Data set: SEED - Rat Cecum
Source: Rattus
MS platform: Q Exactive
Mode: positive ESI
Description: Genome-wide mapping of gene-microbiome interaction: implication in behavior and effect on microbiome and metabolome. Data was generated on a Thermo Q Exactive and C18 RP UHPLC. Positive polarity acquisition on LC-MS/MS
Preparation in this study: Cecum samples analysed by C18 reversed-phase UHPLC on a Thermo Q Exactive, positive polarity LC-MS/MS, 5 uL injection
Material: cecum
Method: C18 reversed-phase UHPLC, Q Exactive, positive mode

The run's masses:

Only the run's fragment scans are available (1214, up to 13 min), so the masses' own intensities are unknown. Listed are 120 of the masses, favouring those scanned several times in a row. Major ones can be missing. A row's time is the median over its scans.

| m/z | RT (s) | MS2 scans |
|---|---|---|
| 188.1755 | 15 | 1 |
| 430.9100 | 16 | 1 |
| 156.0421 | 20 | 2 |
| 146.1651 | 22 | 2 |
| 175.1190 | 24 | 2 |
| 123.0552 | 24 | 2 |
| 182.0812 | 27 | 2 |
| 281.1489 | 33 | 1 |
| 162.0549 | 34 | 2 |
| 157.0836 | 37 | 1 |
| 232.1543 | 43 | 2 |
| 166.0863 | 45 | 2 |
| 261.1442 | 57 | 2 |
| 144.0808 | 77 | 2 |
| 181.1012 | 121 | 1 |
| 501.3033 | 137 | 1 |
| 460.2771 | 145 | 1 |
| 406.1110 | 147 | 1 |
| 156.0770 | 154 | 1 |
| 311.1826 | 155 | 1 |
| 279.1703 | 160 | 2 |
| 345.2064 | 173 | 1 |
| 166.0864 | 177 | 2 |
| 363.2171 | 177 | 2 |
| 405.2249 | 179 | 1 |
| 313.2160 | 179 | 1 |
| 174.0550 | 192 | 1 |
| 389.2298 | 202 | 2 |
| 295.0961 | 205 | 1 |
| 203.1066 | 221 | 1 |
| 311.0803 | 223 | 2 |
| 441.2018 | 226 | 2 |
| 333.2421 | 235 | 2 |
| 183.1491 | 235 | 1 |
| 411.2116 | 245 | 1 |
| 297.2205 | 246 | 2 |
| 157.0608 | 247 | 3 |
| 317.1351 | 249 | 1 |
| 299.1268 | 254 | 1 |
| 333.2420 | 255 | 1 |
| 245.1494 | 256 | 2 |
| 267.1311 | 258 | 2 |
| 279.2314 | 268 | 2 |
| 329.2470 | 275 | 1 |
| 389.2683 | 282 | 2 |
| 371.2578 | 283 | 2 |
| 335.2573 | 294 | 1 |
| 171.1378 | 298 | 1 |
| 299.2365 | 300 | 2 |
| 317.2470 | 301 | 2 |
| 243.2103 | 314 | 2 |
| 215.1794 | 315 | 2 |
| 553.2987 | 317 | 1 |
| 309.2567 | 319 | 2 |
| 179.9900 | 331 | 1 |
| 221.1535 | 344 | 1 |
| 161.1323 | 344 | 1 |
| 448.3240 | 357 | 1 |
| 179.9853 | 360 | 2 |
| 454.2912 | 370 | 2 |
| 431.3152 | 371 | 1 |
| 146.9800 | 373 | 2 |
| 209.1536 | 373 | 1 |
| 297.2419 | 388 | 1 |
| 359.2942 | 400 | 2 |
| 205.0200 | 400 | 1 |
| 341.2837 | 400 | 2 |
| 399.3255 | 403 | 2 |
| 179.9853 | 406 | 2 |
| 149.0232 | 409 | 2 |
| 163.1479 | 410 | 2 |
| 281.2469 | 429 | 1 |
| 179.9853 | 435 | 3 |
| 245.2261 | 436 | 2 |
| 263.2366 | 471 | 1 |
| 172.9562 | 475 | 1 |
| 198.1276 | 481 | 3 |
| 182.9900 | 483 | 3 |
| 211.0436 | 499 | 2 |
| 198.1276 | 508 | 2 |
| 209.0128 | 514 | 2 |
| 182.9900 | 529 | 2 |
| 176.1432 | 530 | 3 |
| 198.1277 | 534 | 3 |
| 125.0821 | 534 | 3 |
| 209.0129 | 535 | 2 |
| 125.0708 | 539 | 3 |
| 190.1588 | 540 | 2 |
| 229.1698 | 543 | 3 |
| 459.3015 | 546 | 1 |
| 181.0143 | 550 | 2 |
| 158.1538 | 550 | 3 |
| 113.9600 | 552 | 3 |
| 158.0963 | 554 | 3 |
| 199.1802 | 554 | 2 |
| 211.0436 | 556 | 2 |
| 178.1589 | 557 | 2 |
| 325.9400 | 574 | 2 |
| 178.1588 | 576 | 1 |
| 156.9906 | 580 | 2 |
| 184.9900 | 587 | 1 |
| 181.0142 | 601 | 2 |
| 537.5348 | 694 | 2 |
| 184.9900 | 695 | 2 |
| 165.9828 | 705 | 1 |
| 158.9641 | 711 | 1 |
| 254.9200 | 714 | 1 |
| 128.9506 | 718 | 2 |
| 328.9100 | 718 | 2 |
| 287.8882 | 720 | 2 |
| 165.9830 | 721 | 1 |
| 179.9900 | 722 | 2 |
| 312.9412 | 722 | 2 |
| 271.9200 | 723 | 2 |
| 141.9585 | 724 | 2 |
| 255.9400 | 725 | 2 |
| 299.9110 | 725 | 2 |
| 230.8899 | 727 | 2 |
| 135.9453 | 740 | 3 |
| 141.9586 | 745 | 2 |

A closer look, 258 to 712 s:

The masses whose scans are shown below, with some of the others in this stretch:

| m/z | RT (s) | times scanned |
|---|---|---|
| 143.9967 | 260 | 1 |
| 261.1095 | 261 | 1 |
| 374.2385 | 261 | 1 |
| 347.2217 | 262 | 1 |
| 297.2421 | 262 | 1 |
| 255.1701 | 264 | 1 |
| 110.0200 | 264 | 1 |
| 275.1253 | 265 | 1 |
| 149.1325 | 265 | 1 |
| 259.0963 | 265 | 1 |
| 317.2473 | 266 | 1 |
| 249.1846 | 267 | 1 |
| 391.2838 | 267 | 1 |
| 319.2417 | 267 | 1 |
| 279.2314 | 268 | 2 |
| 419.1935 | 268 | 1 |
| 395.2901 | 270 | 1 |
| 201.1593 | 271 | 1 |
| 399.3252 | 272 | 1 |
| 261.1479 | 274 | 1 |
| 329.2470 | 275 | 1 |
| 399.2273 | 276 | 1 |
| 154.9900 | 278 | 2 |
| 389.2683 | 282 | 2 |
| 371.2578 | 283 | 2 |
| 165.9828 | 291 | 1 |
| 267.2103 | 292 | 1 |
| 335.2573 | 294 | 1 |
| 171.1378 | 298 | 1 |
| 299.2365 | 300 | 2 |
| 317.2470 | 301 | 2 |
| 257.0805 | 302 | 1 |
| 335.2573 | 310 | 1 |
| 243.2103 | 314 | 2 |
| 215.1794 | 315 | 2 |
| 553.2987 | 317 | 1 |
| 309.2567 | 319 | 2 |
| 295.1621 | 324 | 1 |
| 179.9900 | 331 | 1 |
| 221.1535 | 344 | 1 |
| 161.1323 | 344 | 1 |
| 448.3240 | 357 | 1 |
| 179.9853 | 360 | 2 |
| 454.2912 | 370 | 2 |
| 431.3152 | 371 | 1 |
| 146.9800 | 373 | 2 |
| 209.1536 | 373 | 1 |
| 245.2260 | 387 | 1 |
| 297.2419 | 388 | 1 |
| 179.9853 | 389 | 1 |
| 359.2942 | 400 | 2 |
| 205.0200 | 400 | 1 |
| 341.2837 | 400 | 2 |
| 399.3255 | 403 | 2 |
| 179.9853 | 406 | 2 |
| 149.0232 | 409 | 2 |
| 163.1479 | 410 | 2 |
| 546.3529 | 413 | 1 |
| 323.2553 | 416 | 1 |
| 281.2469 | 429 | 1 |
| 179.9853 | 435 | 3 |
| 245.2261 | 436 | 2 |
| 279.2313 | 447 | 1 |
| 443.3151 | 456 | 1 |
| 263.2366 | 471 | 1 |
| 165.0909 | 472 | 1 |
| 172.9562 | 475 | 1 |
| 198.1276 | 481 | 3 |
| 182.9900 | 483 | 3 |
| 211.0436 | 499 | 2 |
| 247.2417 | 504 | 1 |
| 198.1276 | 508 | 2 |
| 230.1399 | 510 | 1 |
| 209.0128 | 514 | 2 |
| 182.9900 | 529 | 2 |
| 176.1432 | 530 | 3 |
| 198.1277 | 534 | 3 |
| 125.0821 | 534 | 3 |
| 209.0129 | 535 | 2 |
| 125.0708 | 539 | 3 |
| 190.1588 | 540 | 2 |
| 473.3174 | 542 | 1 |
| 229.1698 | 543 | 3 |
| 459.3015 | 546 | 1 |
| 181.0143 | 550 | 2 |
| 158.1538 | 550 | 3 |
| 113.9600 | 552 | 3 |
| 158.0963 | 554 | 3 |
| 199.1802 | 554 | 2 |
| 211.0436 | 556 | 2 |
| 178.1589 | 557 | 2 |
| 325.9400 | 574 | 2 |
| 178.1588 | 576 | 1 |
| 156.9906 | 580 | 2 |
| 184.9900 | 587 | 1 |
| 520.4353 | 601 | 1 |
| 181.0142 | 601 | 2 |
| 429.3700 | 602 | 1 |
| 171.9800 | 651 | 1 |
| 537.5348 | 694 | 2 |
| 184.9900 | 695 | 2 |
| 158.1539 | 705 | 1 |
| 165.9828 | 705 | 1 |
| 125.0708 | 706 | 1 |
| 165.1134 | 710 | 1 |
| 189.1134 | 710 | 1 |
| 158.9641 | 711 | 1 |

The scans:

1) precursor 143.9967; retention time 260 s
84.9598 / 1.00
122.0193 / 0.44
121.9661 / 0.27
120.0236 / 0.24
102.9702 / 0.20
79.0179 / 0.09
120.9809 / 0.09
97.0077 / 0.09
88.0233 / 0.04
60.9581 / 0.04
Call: Reads as inorganic or metal-containing ion. A better scan would help confirm this. Confidence 0.78.

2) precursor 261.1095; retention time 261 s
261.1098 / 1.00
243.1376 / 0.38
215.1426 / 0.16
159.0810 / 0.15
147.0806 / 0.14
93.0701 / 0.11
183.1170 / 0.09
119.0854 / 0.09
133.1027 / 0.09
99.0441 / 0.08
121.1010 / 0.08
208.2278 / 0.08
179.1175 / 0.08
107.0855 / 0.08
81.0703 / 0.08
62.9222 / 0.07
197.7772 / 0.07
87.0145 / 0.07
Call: Tentative composition C13H18NaO4+. A better scan would help confirm this.

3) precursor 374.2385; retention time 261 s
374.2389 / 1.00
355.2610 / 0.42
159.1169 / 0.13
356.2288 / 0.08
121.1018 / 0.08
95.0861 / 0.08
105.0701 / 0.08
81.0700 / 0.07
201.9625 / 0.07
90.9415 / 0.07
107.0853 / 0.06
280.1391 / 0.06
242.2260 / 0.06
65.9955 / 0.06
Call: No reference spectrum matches. No formula scored well. Losses from the precursor: H2O to 356.2288. Small ions: 159.1169 C12H15+, 107.0853 C8H11+, 105.0701 C8H9+, 95.0861 C7H11+, 81.0700 C6H9+.

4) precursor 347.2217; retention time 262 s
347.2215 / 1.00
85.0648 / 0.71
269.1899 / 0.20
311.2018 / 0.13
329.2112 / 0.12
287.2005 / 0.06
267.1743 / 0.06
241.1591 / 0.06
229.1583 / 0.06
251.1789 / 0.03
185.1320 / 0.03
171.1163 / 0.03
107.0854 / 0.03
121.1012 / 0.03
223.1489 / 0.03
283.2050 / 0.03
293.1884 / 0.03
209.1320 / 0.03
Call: Composition C21H31O4+; not identified further. Confidence 1.00. Class: Steroids and steroid derivatives.
Assigned peaks:
347.2215 C21H31O4+ (precursor)
329.2112 C21H29O3+ (H2O lost)
311.2018 C21H27O2+ (2 H2O lost)
287.2005 C19H27O2+ (C2H4O2 lost)
269.1899 C19H25O+ (C2H6O3 lost)
267.1743 C19H23O+
251.1789 C19H23+
241.1591 C17H21O+ (C4H10O3 lost)
229.1583 C16H21O+ (C5H10O3 lost)
185.1320 C14H17+ (C7H14O4 lost)
171.1163 C13H15+ (C8H16O4 lost)
121.1012 C9H13+
107.0854 C8H11+
85.0648 C5H9O+

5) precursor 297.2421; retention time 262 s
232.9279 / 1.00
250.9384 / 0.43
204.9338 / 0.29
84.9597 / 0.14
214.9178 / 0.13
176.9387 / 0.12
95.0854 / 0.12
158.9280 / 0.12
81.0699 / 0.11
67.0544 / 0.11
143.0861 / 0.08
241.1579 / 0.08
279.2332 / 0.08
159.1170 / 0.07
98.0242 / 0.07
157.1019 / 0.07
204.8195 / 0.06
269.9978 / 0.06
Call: Reads as inorganic or metal-containing ion. Confidence 0.80.

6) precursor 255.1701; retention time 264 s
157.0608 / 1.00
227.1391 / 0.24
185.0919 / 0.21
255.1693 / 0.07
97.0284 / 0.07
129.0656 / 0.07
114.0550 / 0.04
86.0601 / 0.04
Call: C13H23N2O3+; most likely C13H22N2O3 as [M+H]+. No structure assigned. Confidence 0.97.
Candidates for C13H22N2O3 [M+H]+, with the chance of each:
0.13 1,5-diethyl-5-pentan-2-yl-1,3-diazinane-2,4,6-trione, CCCC(C)C1(CC)C(=O)NC(=O)N(CC)C1=O
0.04 5,5-diethyl-1-pentan-3-yl-1,3-diazinane-2,4,6-trione, CCC(CC)N1C(=O)NC(=O)C(CC)(CC)C1=O
0.83 other
Assigned peaks:
255.1693 C13H23N2O3+ (precursor)
227.1391 C11H19N2O3+ (C2H4 lost)
185.0919 C8H13N2O3+ (C5H10 lost)
157.0608 C6H9N2O3+ (C7H14 lost)
129.0656 C5H9N2O2+ (C8H14O lost)
114.0550 C5H8NO2+ (C8H15NO lost)
97.0284 C5H5O2+ (C8H18N2O lost)

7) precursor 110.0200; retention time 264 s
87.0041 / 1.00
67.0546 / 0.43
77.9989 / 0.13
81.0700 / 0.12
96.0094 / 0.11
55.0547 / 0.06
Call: Reads as inorganic or metal-containing ion. A better scan would help confirm this. Confidence 0.90.

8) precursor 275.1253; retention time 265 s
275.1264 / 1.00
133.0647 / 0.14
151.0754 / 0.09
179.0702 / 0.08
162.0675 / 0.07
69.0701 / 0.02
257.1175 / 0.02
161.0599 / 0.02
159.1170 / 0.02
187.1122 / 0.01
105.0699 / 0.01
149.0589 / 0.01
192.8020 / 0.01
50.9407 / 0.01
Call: Tentative composition C14H20NaO4+. Another ion of the same compound would help confirm this. Confidence 0.80.
Assigned peaks:
275.1264 C14H20NaO4+ (precursor)
187.1122 C13H15O+
179.0702 C10H11O3+ (C4H9NaO lost)
162.0675 C10H10O2+•
161.0599 C10H9O2+
159.1170 C12H15+ (C2H5NaO4 lost)
151.0754 C9H11O2+ (C5H9NaO2 lost)
149.0589 C9H9O2+ (C5H11NaO2 lost)
133.0647 C9H9O+ (C5H11NaO3 lost)
105.0699 C8H9+ (C6H11NaO4 lost)
69.0701 C5H9+

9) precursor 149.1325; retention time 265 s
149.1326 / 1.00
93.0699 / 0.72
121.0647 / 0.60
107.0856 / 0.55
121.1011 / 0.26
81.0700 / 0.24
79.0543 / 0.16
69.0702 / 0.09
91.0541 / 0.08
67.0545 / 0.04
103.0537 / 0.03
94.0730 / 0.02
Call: Composition C11H17+; not identified further. Confidence 1.00.
Assigned peaks:
149.1326 C11H17+ (precursor)
121.1011 C9H13+ (C2H4 lost)
107.0856 C8H11+ (C3H6 lost)
93.0699 C7H9+ (C4H8 lost)
91.0541 C7H7+ (C4H10 lost)
81.0700 C6H9+ (C5H8 lost)
79.0543 C6H7+ (C5H10 lost)
69.0702 C5H9+ (C6H8 lost)
67.0545 C5H7+ (C6H10 lost)

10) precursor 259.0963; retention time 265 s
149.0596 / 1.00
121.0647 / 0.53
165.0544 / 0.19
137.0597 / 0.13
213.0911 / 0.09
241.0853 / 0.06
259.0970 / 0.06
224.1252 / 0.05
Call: Best structure, with high confidence: O-Desmethylangolensin, CC(C(=O)c1ccc(O)cc1O)c1ccc(O)cc1 (C15H14O4, [M+H]+). Confidence 0.97. Class: Stilbenes.
Candidates for C15H14O4 [M+H]+, with the chance of each:
0.97 O-Desmethylangolensin, CC(C(=O)c1ccc(O)cc1O)c1ccc(O)cc1
0.03 other
Assigned peaks:
259.0970 C15H15O4+ (precursor)
241.0853 C15H13O3+ (H2O lost)
213.0911 C14H13O2+ (CH2O2 lost)
165.0544 C9H9O3+ from *C(C)C(=O)c1ccc(O)cc1O
149.0596 C9H9O2+ from *C(=O)C(C)c1ccc(O)cc1
137.0597 C8H9O2+ (C7H6O2 lost)
121.0647 C8H9O+ from *C(C)c1ccc(O)cc1

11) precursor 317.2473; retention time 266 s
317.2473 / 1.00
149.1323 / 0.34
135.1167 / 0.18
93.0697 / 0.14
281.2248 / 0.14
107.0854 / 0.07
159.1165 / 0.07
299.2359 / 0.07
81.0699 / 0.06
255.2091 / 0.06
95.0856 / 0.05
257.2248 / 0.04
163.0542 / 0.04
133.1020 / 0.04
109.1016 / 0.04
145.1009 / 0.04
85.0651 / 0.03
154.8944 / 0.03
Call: Composition C21H33O2+; not identified further. Confidence 1.00. Class: Steroids and steroid derivatives.
Candidates for C21H32O2 [M+H]+, with the chance of each:
0.23 CC(=O)C1=CCC2C3CCC4CC(O)CCC4(C)C3CCC12C
0.03 CC(=O)C1CC(=O)C2C3CCC4CCCCC4(C)C3CCC12C
0.74 other
Assigned peaks:
317.2473 C21H33O2+ (precursor)
299.2359 C21H31O+ (H2O lost)
159.1165 C12H15+ (C9H18O2 lost)
149.1323 C11H17+ (C10H16O2 lost)
145.1009 C11H13+ (C10H20O2 lost)
135.1167 C10H15+ (C11H18O2 lost)
133.1020 C10H13+ (C11H20O2 lost)
109.1016 C8H13+
107.0854 C8H11+
95.0856 C7H11+
93.0697 C7H9+
85.0651 C5H9O+
81.0699 C6H9+

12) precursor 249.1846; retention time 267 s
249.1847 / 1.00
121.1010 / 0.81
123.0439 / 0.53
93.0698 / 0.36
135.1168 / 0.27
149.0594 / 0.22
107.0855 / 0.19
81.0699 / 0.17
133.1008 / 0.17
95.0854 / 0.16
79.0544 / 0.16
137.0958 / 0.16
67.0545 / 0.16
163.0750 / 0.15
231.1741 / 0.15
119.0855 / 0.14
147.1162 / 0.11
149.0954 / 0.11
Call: Composition C16H25O2+; not identified further. Confidence 1.00.
Assigned peaks:
249.1847 C16H25O2+ (precursor)
231.1741 C16H23O+ (H2O lost)
163.0750 C10H11O2+ (C6H14 lost)
149.0954 C10H13O+ (C6H12O lost)
149.0594 C9H9O2+ (C7H16 lost)
147.1162 C11H15+ (C5H10O2 lost)
137.0958 C9H13O+ (C7H12O lost)
135.1168 C10H15+ (C6H10O2 lost)
133.1008 C10H13+ (C6H12O2 lost)
123.0439 C7H7O2+ (C9H18 lost)
121.1010 C9H13+ (C7H12O2 lost)
119.0855 C9H11+ (C7H14O2 lost)
107.0855 C8H11+ (C8H14O2 lost)
95.0854 C7H11+ (C9H14O2 lost)
93.0698 C7H9+ (C9H16O2 lost)
81.0699 C6H9+ (C10H16O2 lost)
79.0544 C6H7+ (C10H18O2 lost)
67.0545 C5H7+ (C11H18O2 lost)

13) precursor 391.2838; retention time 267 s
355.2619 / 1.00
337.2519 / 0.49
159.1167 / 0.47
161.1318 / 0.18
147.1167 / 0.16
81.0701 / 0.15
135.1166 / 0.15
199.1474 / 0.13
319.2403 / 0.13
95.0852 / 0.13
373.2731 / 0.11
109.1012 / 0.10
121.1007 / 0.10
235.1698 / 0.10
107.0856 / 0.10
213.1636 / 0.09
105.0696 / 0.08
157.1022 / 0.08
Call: Composition C24H39O4+; not identified further. Confidence 1.00. Class: Steroids and steroid derivatives.
Assigned peaks:
373.2731 C24H37O3+ (H2O lost)
355.2619 C24H35O2+ (2 H2O lost)
337.2519 C24H33O+ (3 H2O lost)
235.1698 C15H23O2+ (C9H16O2 lost)
213.1636 C16H21+ (C8H18O4 lost)
199.1474 C15H19+ (C9H20O4 lost)
161.1318 C12H17+
159.1167 C12H15+
147.1167 C11H15+
135.1166 C10H15+
121.1007 C9H13+
109.1012 C8H13+
107.0856 C8H11+
105.0696 C8H9+
95.0852 C7H11+
81.0701 C6H9+

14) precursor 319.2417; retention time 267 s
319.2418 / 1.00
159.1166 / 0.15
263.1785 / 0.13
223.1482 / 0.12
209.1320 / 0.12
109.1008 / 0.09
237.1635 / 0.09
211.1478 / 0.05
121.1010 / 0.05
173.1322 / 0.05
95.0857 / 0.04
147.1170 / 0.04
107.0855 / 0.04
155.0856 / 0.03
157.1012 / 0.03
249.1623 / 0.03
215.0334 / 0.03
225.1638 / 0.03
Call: Tentative composition C24H31+. Confidence 0.77.
Assigned peaks:
319.2418 C24H31+ (precursor)
263.1785 C20H23+ (C4H8 lost)
237.1635 C18H21+ (C6H10 lost)
225.1638 C17H21+ (C7H10 lost)
223.1482 C17H19+ (C7H12 lost)
211.1478 C16H19+ (C8H12 lost)
209.1320 C16H17+ (C8H14 lost)
173.1322 C13H17+ (C11H14 lost)
159.1166 C12H15+ (C12H16 lost)
157.1012 C12H13+ (C12H18 lost)
155.0856 C12H11+ (C12H20 lost)
147.1170 C11H15+ (C13H16 lost)
121.1010 C9H13+ (C15H18 lost)
109.1008 C8H13+
107.0855 C8H11+
95.0857 C7H11+

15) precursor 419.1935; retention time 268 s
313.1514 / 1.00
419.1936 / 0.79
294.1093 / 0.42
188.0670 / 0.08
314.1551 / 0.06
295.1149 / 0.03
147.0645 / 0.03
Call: Tentative composition C23H28N2NaO4+. Confidence 0.64.
Assigned peaks:
419.1936 C23H28N2NaO4+ (precursor)
313.1514 C16H22N2NaO3+ (C7H6O lost)
294.1093 C16H17NNaO3+ (C7H11NO lost)

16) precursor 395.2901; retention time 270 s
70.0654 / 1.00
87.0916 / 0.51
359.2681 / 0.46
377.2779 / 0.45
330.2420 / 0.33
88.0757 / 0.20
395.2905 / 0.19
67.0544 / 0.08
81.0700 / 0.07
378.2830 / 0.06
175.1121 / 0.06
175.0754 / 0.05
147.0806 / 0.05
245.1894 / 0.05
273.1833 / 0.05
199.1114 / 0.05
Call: C22H39N2O4+; most likely C22H38N2O4 as [M+H]+. No structure assigned. Confidence 0.83.
Assigned peaks:
395.2905 C22H39N2O4+ (precursor)
359.2681 C22H35N2O2+ (2 H2O lost)
330.2420 C21H32NO2+
245.1894 C17H25O+ (C5H14N2O3 lost)
199.1114 C14H15O+
175.1121 C12H15O+
175.0754 C11H11O2+
147.0806 C10H11O+
88.0757 C4H10NO+
87.0916 C4H11N2+
81.0700 C6H9+
70.0654 C4H8N+
67.0544 C5H7+

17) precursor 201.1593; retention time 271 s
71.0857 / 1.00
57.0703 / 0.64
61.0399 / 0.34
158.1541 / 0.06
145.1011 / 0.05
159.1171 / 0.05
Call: C10H21N2O2+; most likely C10H20N2O2 as [M+H]+. No structure assigned. Confidence 0.89.
Assigned peaks:
158.1541 C9H20NO+ (HNCO lost)
71.0857 C5H11+ (C5H10N2O2 lost)
57.0703 C4H9+ (C6H12N2O2 lost)

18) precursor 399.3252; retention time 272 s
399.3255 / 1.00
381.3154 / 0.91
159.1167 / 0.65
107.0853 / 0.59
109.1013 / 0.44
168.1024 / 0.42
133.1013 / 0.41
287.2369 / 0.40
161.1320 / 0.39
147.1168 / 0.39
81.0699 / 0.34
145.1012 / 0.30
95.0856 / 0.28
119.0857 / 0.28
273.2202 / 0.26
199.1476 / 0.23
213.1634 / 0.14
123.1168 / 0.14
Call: Composition C27H43O2+; not identified further. Confidence 1.00. Class: Steroids and steroid derivatives.
Assigned peaks:
399.3255 C27H43O2+ (precursor)
381.3154 C27H41O+ (H2O lost)
287.2369 C20H31O+ (C7H12O lost)
273.2202 C19H29O+ (C8H14O lost)
213.1634 C16H21+ (C11H22O2 lost)
199.1476 C15H19+
161.1320 C12H17+
159.1167 C12H15+
147.1168 C11H15+
145.1012 C11H13+
133.1013 C10H13+
123.1168 C9H15+
119.0857 C9H11+
109.1013 C8H13+
107.0853 C8H11+
95.0856 C7H11+
81.0699 C6H9+

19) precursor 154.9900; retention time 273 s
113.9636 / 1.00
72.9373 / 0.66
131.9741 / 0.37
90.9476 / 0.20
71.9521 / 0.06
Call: Reads as inorganic or metal-containing ion. Confidence 0.80.

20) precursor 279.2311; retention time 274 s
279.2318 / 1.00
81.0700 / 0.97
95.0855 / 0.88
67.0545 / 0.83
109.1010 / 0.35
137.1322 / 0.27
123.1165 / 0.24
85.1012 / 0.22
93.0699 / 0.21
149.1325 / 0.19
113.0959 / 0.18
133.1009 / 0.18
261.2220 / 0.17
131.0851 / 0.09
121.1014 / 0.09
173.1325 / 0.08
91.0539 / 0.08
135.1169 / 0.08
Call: Composition C18H31O2+; not identified further. Confidence 1.00.
Assigned peaks:
279.2318 C18H31O2+ (precursor)
261.2220 C18H29O+ (H2O lost)
149.1325 C11H17+ (C7H14O2 lost)
137.1322 C10H17+ (C8H14O2 lost)
135.1169 C10H15+ (C8H16O2 lost)
133.1009 C10H13+ (C8H18O2 lost)
131.0851 C10H11+
123.1165 C9H15+ (C9H16O2 lost)
121.1014 C9H13+ (C9H18O2 lost)
113.0959 C7H13O+ (C11H18O lost)
109.1010 C8H13+ (C10H18O2 lost)
95.0855 C7H11+ (C11H20O2 lost)
93.0699 C7H9+ (C11H22O2 lost)
91.0539 C7H7+ (C11H24O2 lost)
85.1012 C6H13+ (C12H18O2 lost)
81.0700 C6H9+ (C12H22O2 lost)
67.0545 C5H7+

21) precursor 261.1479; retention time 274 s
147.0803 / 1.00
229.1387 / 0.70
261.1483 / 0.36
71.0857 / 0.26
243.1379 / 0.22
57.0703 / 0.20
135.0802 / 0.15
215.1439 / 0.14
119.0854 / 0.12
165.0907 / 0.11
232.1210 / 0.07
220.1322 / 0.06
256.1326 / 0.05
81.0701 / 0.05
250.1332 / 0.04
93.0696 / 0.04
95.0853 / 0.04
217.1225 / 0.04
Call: Composition C16H21O3+; not identified further. Confidence 0.99.
Assigned peaks:
261.1483 C16H21O3+ (precursor)
243.1379 C16H19O2+ (H2O lost)
215.1439 C15H19O+ (CH2O2 lost)
165.0907 C10H13O2+ (C6H8O lost)
147.0803 C10H11O+ (C6H10O2 lost)
135.0802 C9H11O+ (C7H10O2 lost)
119.0854 C9H11+ (C7H10O3 lost)
81.0701 C6H9+ (C10H12O3 lost)
71.0857 C5H11+ (C11H10O3 lost)
57.0703 C4H9+

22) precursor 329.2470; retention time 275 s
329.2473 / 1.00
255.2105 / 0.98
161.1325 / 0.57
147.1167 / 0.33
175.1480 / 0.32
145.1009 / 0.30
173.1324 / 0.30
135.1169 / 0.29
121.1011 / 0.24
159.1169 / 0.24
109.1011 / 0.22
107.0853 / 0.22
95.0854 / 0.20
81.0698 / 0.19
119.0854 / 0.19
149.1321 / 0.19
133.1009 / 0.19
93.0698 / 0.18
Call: Composition C22H33O2+; not identified further. Confidence 1.00. Class: Steroids and steroid derivatives.
Assigned peaks:
329.2473 C22H33O2+ (precursor)
255.2105 C19H27+ (C3H6O2 lost)
175.1480 C13H19+ (C9H14O2 lost)
173.1324 C13H17+ (C9H16O2 lost)
161.1325 C12H17+ (C10H16O2 lost)
159.1169 C12H15+ (C10H18O2 lost)
149.1321 C11H17+ (C11H16O2 lost)
147.1167 C11H15+ (C11H18O2 lost)
145.1009 C11H13+ (C11H20O2 lost)
135.1169 C10H15+ (C12H18O2 lost)
133.1009 C10H13+ (C12H20O2 lost)
121.1011 C9H13+
119.0854 C9H11+
109.1011 C8H13+
107.0853 C8H11+
95.0854 C7H11+
93.0698 C7H9+
81.0698 C6H9+

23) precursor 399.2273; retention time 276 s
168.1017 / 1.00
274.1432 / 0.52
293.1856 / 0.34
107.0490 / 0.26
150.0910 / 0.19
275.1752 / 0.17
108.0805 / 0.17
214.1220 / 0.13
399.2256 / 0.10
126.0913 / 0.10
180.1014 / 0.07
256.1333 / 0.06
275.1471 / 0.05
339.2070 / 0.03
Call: C23H31N2O4+; most likely C23H30N2O4 as [M+H]+. No structure assigned. Confidence 0.84.
Assigned peaks:
399.2256 C23H31N2O4+ (precursor)
293.1856 C16H25N2O3+ (C7H6O lost)
275.1752 C16H23N2O2+ (C7H8O2 lost)
274.1432 C16H20NO3+ (C7H11NO lost)
256.1333 C16H18NO2+ (C7H13NO2 lost)
214.1220 C14H16NO+ (C9H15NO3 lost)
180.1014 C10H14NO2+
168.1017 C9H14NO2+
150.0910 C9H12NO+
126.0913 C7H12NO+
108.0805 C7H10N+
107.0490 C7H7O+

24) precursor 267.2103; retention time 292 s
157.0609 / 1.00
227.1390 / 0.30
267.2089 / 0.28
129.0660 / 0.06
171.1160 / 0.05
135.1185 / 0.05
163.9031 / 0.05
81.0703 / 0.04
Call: Tentative composition C20H27+. Possibly formed in the source. Much of the strong signal is not assigned to this ion.

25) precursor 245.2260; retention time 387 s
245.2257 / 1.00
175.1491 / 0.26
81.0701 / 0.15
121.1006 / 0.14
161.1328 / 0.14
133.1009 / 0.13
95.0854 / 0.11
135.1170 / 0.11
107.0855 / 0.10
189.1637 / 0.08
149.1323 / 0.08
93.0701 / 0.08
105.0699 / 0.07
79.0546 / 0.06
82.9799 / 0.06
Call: Composition C18H29+; not identified further. Confidence 1.00.
Assigned peaks:
245.2257 C18H29+ (precursor)
189.1637 C14H21+ (C4H8 lost)
161.1328 C12H17+ (C6H12 lost)
149.1323 C11H17+ (C7H12 lost)
135.1170 C10H15+ (C8H14 lost)
133.1009 C10H13+ (C8H16 lost)
121.1006 C9H13+ (C9H16 lost)
107.0855 C8H11+ (C10H18 lost)
105.0699 C8H9+ (C10H20 lost)
95.0854 C7H11+ (C11H18 lost)
93.0701 C7H9+ (C11H20 lost)
81.0701 C6H9+ (C12H20 lost)
79.0546 C6H7+ (C12H22 lost)

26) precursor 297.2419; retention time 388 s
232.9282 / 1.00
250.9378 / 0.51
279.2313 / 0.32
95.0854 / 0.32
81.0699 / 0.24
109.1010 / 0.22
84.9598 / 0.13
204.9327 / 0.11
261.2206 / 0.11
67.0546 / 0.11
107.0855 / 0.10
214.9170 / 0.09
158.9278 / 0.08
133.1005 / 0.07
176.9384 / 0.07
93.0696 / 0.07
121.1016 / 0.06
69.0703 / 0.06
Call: Composition C18H33O3+; not identified further. Much of the strong signal is not assigned to this ion.

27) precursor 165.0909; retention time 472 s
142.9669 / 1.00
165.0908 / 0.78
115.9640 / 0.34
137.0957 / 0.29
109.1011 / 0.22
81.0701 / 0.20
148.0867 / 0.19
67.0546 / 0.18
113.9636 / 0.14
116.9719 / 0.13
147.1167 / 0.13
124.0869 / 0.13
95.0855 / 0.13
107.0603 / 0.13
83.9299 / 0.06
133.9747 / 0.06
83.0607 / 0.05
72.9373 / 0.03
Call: Composition C10H13O2+; not identified further.

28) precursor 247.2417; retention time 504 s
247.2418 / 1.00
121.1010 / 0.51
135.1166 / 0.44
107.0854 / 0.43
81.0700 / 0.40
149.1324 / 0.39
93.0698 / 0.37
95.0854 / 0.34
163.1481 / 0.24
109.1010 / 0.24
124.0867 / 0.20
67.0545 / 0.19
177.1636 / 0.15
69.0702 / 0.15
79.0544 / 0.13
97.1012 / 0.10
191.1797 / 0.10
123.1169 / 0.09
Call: Composition C18H31+; not identified further. Confidence 1.00.
Assigned peaks:
247.2418 C18H31+ (precursor)
191.1797 C14H23+ (C4H8 lost)
177.1636 C13H21+ (C5H10 lost)
163.1481 C12H19+ (C6H12 lost)
149.1324 C11H17+ (C7H14 lost)
135.1166 C10H15+ (C8H16 lost)
123.1169 C9H15+ (C9H16 lost)
121.1010 C9H13+ (C9H18 lost)
109.1010 C8H13+ (C10H18 lost)
107.0854 C8H11+ (C10H20 lost)
97.1012 C7H13+ (C11H18 lost)
95.0854 C7H11+ (C11H20 lost)
93.0698 C7H9+ (C11H22 lost)
81.0700 C6H9+ (C12H22 lost)
79.0544 C6H7+ (C12H24 lost)
69.0702 C5H9+ (C13H22 lost)
67.0545 C5H7+ (C13H24 lost)

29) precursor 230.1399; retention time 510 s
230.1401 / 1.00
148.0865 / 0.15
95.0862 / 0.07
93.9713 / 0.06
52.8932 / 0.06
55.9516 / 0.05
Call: Composition C12H16N5+; not identified further. Another ion of the same compound would help confirm this. Confidence 0.91.
Assigned peaks:
230.1401 C12H16N5+ (precursor)
148.0865 C8H10N3+ (C4H6N2 lost)
95.0862 C7H11+ (C5H5N5 lost)

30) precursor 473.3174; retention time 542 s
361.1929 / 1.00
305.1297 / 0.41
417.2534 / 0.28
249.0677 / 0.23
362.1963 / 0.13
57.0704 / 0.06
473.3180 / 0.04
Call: C29H46O3P+; most likely C29H45O3P as [M+H]+. No structure assigned. Confidence 0.93. Class: Benzene and substituted derivatives.
Candidates for C29H45O3P [M+H]+, with the chance of each:
0.25 CC(C)(C)c1ccc(OP(C)(=O)Oc2ccc(C(C)(C)C)cc2C(C)(C)C)c(C(C)(C)C)c1
0.14 bis(2,4-ditert-butylphenyl) methyl phosphite, COP(Oc1ccc(C(C)(C)C)cc1C(C)(C)C)Oc1ccc(C(C)(C)C)cc1C(C)(C)C
0.11 Cc1cc(C(C)(C)C)c(OP(O)Oc2ccc(C(C)(C)C)cc2C(C)(C)C)c(C(C)(C)C)c1
0.50 other
Assigned peaks:
473.3180 C29H46O3P+ (precursor)
361.1929 C21H30O3P+ (C8H16 lost)
305.1297 C17H22O3P+ (C12H24 lost)
249.0677 C13H14O3P+
57.0704 C4H9+

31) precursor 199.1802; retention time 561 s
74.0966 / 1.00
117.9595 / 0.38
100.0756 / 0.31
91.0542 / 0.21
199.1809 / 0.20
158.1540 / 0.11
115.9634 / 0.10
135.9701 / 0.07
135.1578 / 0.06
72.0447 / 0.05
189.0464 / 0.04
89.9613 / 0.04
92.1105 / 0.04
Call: C11H23N2O+; most likely C11H22N2O as [M+H]+. No structure assigned. Confidence 0.95.
Candidates for C11H22N2O [M+H]+, with the chance of each:
0.38 3-cyclohexyl-1,1-diethylurea, CCN(CC)C(=O)NC1CCCCC1
0.62 other
Assigned peaks:
199.1809 C11H23N2O+ (precursor)
158.1540 C9H20NO+ (C2H3N lost)
100.0756 C5H10NO+ (C6H13N lost)
91.0542 C7H7+
74.0966 C4H12N+ (C7H11NO lost)
72.0447 C3H6NO+ (C8H17N lost)

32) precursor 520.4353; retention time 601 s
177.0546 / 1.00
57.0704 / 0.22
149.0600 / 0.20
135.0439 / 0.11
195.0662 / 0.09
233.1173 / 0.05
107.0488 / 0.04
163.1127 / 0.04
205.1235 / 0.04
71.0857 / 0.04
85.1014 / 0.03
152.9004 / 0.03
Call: C32H58NO4+; most likely C32H54O4 as [M+NH4]+. No structure assigned. Confidence 0.97.
Assigned peaks:
233.1173 C14H17O3+
177.0546 C10H9O3+
149.0600 C9H9O2+
135.0439 C8H7O2+
107.0488 C7H7O+
57.0704 C4H9+

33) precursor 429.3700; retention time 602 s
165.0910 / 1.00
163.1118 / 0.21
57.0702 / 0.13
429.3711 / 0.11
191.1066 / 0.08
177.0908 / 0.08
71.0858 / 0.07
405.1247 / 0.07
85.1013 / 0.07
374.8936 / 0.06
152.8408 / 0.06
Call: Composition C29H49O2+; not identified further. Confidence 0.98. Class: Prenol lipids.
Candidates for C29H48O2 [M+H]+, with the chance of each:
0.26 Cc1c(C)c2c(c(C)c1O)CCC(C)(C=CCC(C)CCCC(C)CCCC(C)C)O2
0.74 other
Assigned peaks:
429.3711 C29H49O2+ (precursor)
191.1066 C12H15O2+
177.0908 C11H13O2+
165.0910 C10H13O2+
163.1118 C11H15O+
85.1013 C6H13+
71.0858 C5H11+
57.0702 C4H9+

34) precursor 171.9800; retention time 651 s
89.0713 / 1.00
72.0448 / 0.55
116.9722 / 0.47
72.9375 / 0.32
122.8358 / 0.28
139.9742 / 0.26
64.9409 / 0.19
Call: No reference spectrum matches. No formula scored well.

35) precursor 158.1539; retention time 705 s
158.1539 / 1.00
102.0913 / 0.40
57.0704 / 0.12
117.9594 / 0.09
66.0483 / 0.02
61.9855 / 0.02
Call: C9H20NO+; most likely C9H19NO as [M+H]+. No structure assigned. Confidence 0.93.
Candidates for C9H19NO [M+H]+, with the chance of each:
0.35 N,N-dibutylformamide, CCCCN(C=O)CCCC
0.08 N-tert-butyl-2,2-dimethylpropanamide, CC(C)(C)NC(=O)C(C)(C)C
0.57 other
Assigned peaks:
158.1539 C9H20NO+ (precursor)
102.0913 C5H12NO+ (C4H8 lost)
57.0704 C4H9+ (C5H11NO lost)

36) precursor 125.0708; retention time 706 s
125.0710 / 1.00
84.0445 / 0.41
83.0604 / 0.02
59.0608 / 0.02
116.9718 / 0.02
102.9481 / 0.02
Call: Composition C6H9N2O+; not identified further. Confidence 1.00.
Assigned peaks:
125.0710 C6H9N2O+ (precursor)
84.0445 C4H6NO+ (C2H3N lost)
83.0604 C4H7N2+ (C2H2O lost)
59.0608 C2H7N2+ (C4H2O lost)

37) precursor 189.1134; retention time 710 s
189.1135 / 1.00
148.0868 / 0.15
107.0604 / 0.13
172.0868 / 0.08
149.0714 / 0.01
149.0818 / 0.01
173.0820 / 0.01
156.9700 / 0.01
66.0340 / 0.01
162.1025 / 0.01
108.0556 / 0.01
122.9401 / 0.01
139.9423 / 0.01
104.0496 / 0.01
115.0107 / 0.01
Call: Composition C10H13N4+; not identified further. Confidence 1.00.
Assigned peaks:
189.1135 C10H13N4+ (precursor)
173.0820 C9H9N4+ (CH4 lost)
172.0868 C10H10N3+ (NH3 lost)
162.1025 C9H12N3+ (HCN lost)
149.0818 C7H9N4+ (C3H4 lost)
148.0868 C8H10N3+ (C2H3N lost)
108.0556 C5H6N3+ (C5H7N lost)
107.0604 C6H7N2+ (C4H6N2 lost)
104.0496 C7H6N+ (C3H7N3 lost)
66.0340 C4H4N+ (C6H9N3 lost)

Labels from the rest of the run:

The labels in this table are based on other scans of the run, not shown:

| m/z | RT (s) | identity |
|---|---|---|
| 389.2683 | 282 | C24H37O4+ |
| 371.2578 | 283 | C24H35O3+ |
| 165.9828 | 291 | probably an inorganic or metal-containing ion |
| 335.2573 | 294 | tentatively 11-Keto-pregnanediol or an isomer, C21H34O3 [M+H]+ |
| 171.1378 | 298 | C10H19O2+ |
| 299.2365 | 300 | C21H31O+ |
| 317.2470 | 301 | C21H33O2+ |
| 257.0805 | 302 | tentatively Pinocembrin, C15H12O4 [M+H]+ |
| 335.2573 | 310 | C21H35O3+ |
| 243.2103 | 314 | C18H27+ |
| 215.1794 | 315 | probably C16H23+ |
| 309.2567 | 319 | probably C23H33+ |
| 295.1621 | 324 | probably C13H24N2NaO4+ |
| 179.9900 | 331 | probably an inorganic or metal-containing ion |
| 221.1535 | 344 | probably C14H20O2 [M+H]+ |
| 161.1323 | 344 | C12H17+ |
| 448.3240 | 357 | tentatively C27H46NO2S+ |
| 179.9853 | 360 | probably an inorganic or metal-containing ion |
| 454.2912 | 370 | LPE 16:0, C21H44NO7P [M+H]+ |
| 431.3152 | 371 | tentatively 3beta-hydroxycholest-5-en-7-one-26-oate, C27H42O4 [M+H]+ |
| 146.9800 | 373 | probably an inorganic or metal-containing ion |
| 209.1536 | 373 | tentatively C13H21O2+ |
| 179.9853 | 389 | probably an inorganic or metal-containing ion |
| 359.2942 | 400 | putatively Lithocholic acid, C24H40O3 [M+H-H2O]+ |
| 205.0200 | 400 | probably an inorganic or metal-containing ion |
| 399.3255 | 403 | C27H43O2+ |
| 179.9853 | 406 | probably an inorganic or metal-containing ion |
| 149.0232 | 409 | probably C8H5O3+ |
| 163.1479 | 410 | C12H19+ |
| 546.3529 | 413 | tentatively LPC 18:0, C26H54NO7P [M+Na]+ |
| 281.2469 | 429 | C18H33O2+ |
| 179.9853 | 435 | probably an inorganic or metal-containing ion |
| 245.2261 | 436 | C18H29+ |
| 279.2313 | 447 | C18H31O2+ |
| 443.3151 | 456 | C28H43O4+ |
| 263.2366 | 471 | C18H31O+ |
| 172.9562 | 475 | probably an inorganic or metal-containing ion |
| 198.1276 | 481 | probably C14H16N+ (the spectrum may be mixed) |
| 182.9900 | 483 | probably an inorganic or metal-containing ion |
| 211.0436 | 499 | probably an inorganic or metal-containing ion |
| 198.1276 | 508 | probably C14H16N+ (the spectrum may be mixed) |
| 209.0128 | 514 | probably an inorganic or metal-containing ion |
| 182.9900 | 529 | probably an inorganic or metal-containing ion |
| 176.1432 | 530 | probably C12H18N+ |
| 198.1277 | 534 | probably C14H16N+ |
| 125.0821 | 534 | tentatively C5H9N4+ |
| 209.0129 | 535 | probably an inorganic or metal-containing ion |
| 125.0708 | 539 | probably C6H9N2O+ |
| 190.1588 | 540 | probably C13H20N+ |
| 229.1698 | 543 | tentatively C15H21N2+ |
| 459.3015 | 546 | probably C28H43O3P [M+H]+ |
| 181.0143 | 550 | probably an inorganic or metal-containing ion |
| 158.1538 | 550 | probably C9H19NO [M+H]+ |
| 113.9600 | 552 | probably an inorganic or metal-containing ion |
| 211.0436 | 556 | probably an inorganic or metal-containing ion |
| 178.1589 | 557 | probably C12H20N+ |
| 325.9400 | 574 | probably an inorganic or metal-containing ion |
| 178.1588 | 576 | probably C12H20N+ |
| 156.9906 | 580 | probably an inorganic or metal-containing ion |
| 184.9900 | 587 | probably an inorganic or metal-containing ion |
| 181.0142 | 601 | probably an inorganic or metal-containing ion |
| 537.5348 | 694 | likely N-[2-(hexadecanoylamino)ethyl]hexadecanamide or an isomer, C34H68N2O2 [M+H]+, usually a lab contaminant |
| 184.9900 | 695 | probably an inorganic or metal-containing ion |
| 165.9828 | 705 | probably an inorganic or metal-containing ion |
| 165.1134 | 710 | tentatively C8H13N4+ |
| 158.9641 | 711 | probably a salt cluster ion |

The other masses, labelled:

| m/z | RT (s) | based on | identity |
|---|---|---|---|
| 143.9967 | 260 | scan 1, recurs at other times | probably an inorganic or metal-containing ion (perhaps background, or a peak's tail) |
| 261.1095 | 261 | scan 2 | tentatively C13H18NaO4+ |
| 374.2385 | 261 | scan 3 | unknown |
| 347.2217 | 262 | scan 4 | C21H31O4+ |
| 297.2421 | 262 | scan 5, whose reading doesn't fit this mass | unknown |
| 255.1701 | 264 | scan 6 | probably C13H22N2O3 [M+H]+ |
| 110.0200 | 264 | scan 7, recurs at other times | probably an inorganic or metal-containing ion (perhaps background, or a peak's tail) |
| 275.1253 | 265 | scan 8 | tentatively C14H20NaO4+ |
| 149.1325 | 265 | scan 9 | C11H17+ |
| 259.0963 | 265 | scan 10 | O-Desmethylangolensin, C15H14O4 [M+H]+ |
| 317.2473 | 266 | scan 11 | C21H33O2+ |
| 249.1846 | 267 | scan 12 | C16H25O2+ |
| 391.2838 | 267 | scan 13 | C24H39O4+ |
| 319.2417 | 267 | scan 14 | tentatively C24H31+ |
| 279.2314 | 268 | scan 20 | C18H31O2+ |
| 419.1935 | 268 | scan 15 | tentatively C23H28N2NaO4+ |
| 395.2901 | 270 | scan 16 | probably C22H38N2O4 [M+H]+ |
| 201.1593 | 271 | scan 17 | probably C10H20N2O2 [M+H]+ |
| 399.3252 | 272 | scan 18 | C27H43O2+ |
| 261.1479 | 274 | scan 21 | C16H21O3+ |
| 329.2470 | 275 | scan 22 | C22H33O2+ |
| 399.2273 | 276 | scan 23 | probably C23H30N2O4 [M+H]+ |
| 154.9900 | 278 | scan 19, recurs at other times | probably an inorganic or metal-containing ion (perhaps background, or a peak's tail) |
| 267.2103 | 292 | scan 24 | tentatively C20H27+ (the spectrum may be mixed) |
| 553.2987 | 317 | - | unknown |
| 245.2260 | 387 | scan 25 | C18H29+ |
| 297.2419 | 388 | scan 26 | probably C18H33O3+ (the spectrum may be mixed) |
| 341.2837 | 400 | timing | probably [M+H-2H2O]+ of the molecule that gives 359.2942 (putatively Lithocholic acid) |
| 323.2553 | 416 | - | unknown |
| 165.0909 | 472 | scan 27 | probably C10H13O2+ |
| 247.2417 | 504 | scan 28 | C18H31+ |
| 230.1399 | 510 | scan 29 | probably C12H16N5+ |
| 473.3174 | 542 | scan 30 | probably C29H45O3P [M+H]+ |
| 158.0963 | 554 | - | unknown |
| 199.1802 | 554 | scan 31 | probably C11H22N2O [M+H]+ |
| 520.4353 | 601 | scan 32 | probably C32H54O4 [M+NH4]+ |
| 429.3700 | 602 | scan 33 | C29H49O2+ |
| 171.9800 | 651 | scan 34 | unknown |
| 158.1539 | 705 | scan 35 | probably C9H19NO [M+H]+ |
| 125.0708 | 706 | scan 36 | C6H9N2O+ |
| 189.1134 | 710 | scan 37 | C10H13N4+ |

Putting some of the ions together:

- At 400 s, 2 masses probably come from one molecule, putatively Lithocholic acid (C24H40O3): 359.2942 [M+H-H2O]+ and 341.2837 [M+H-2H2O]+.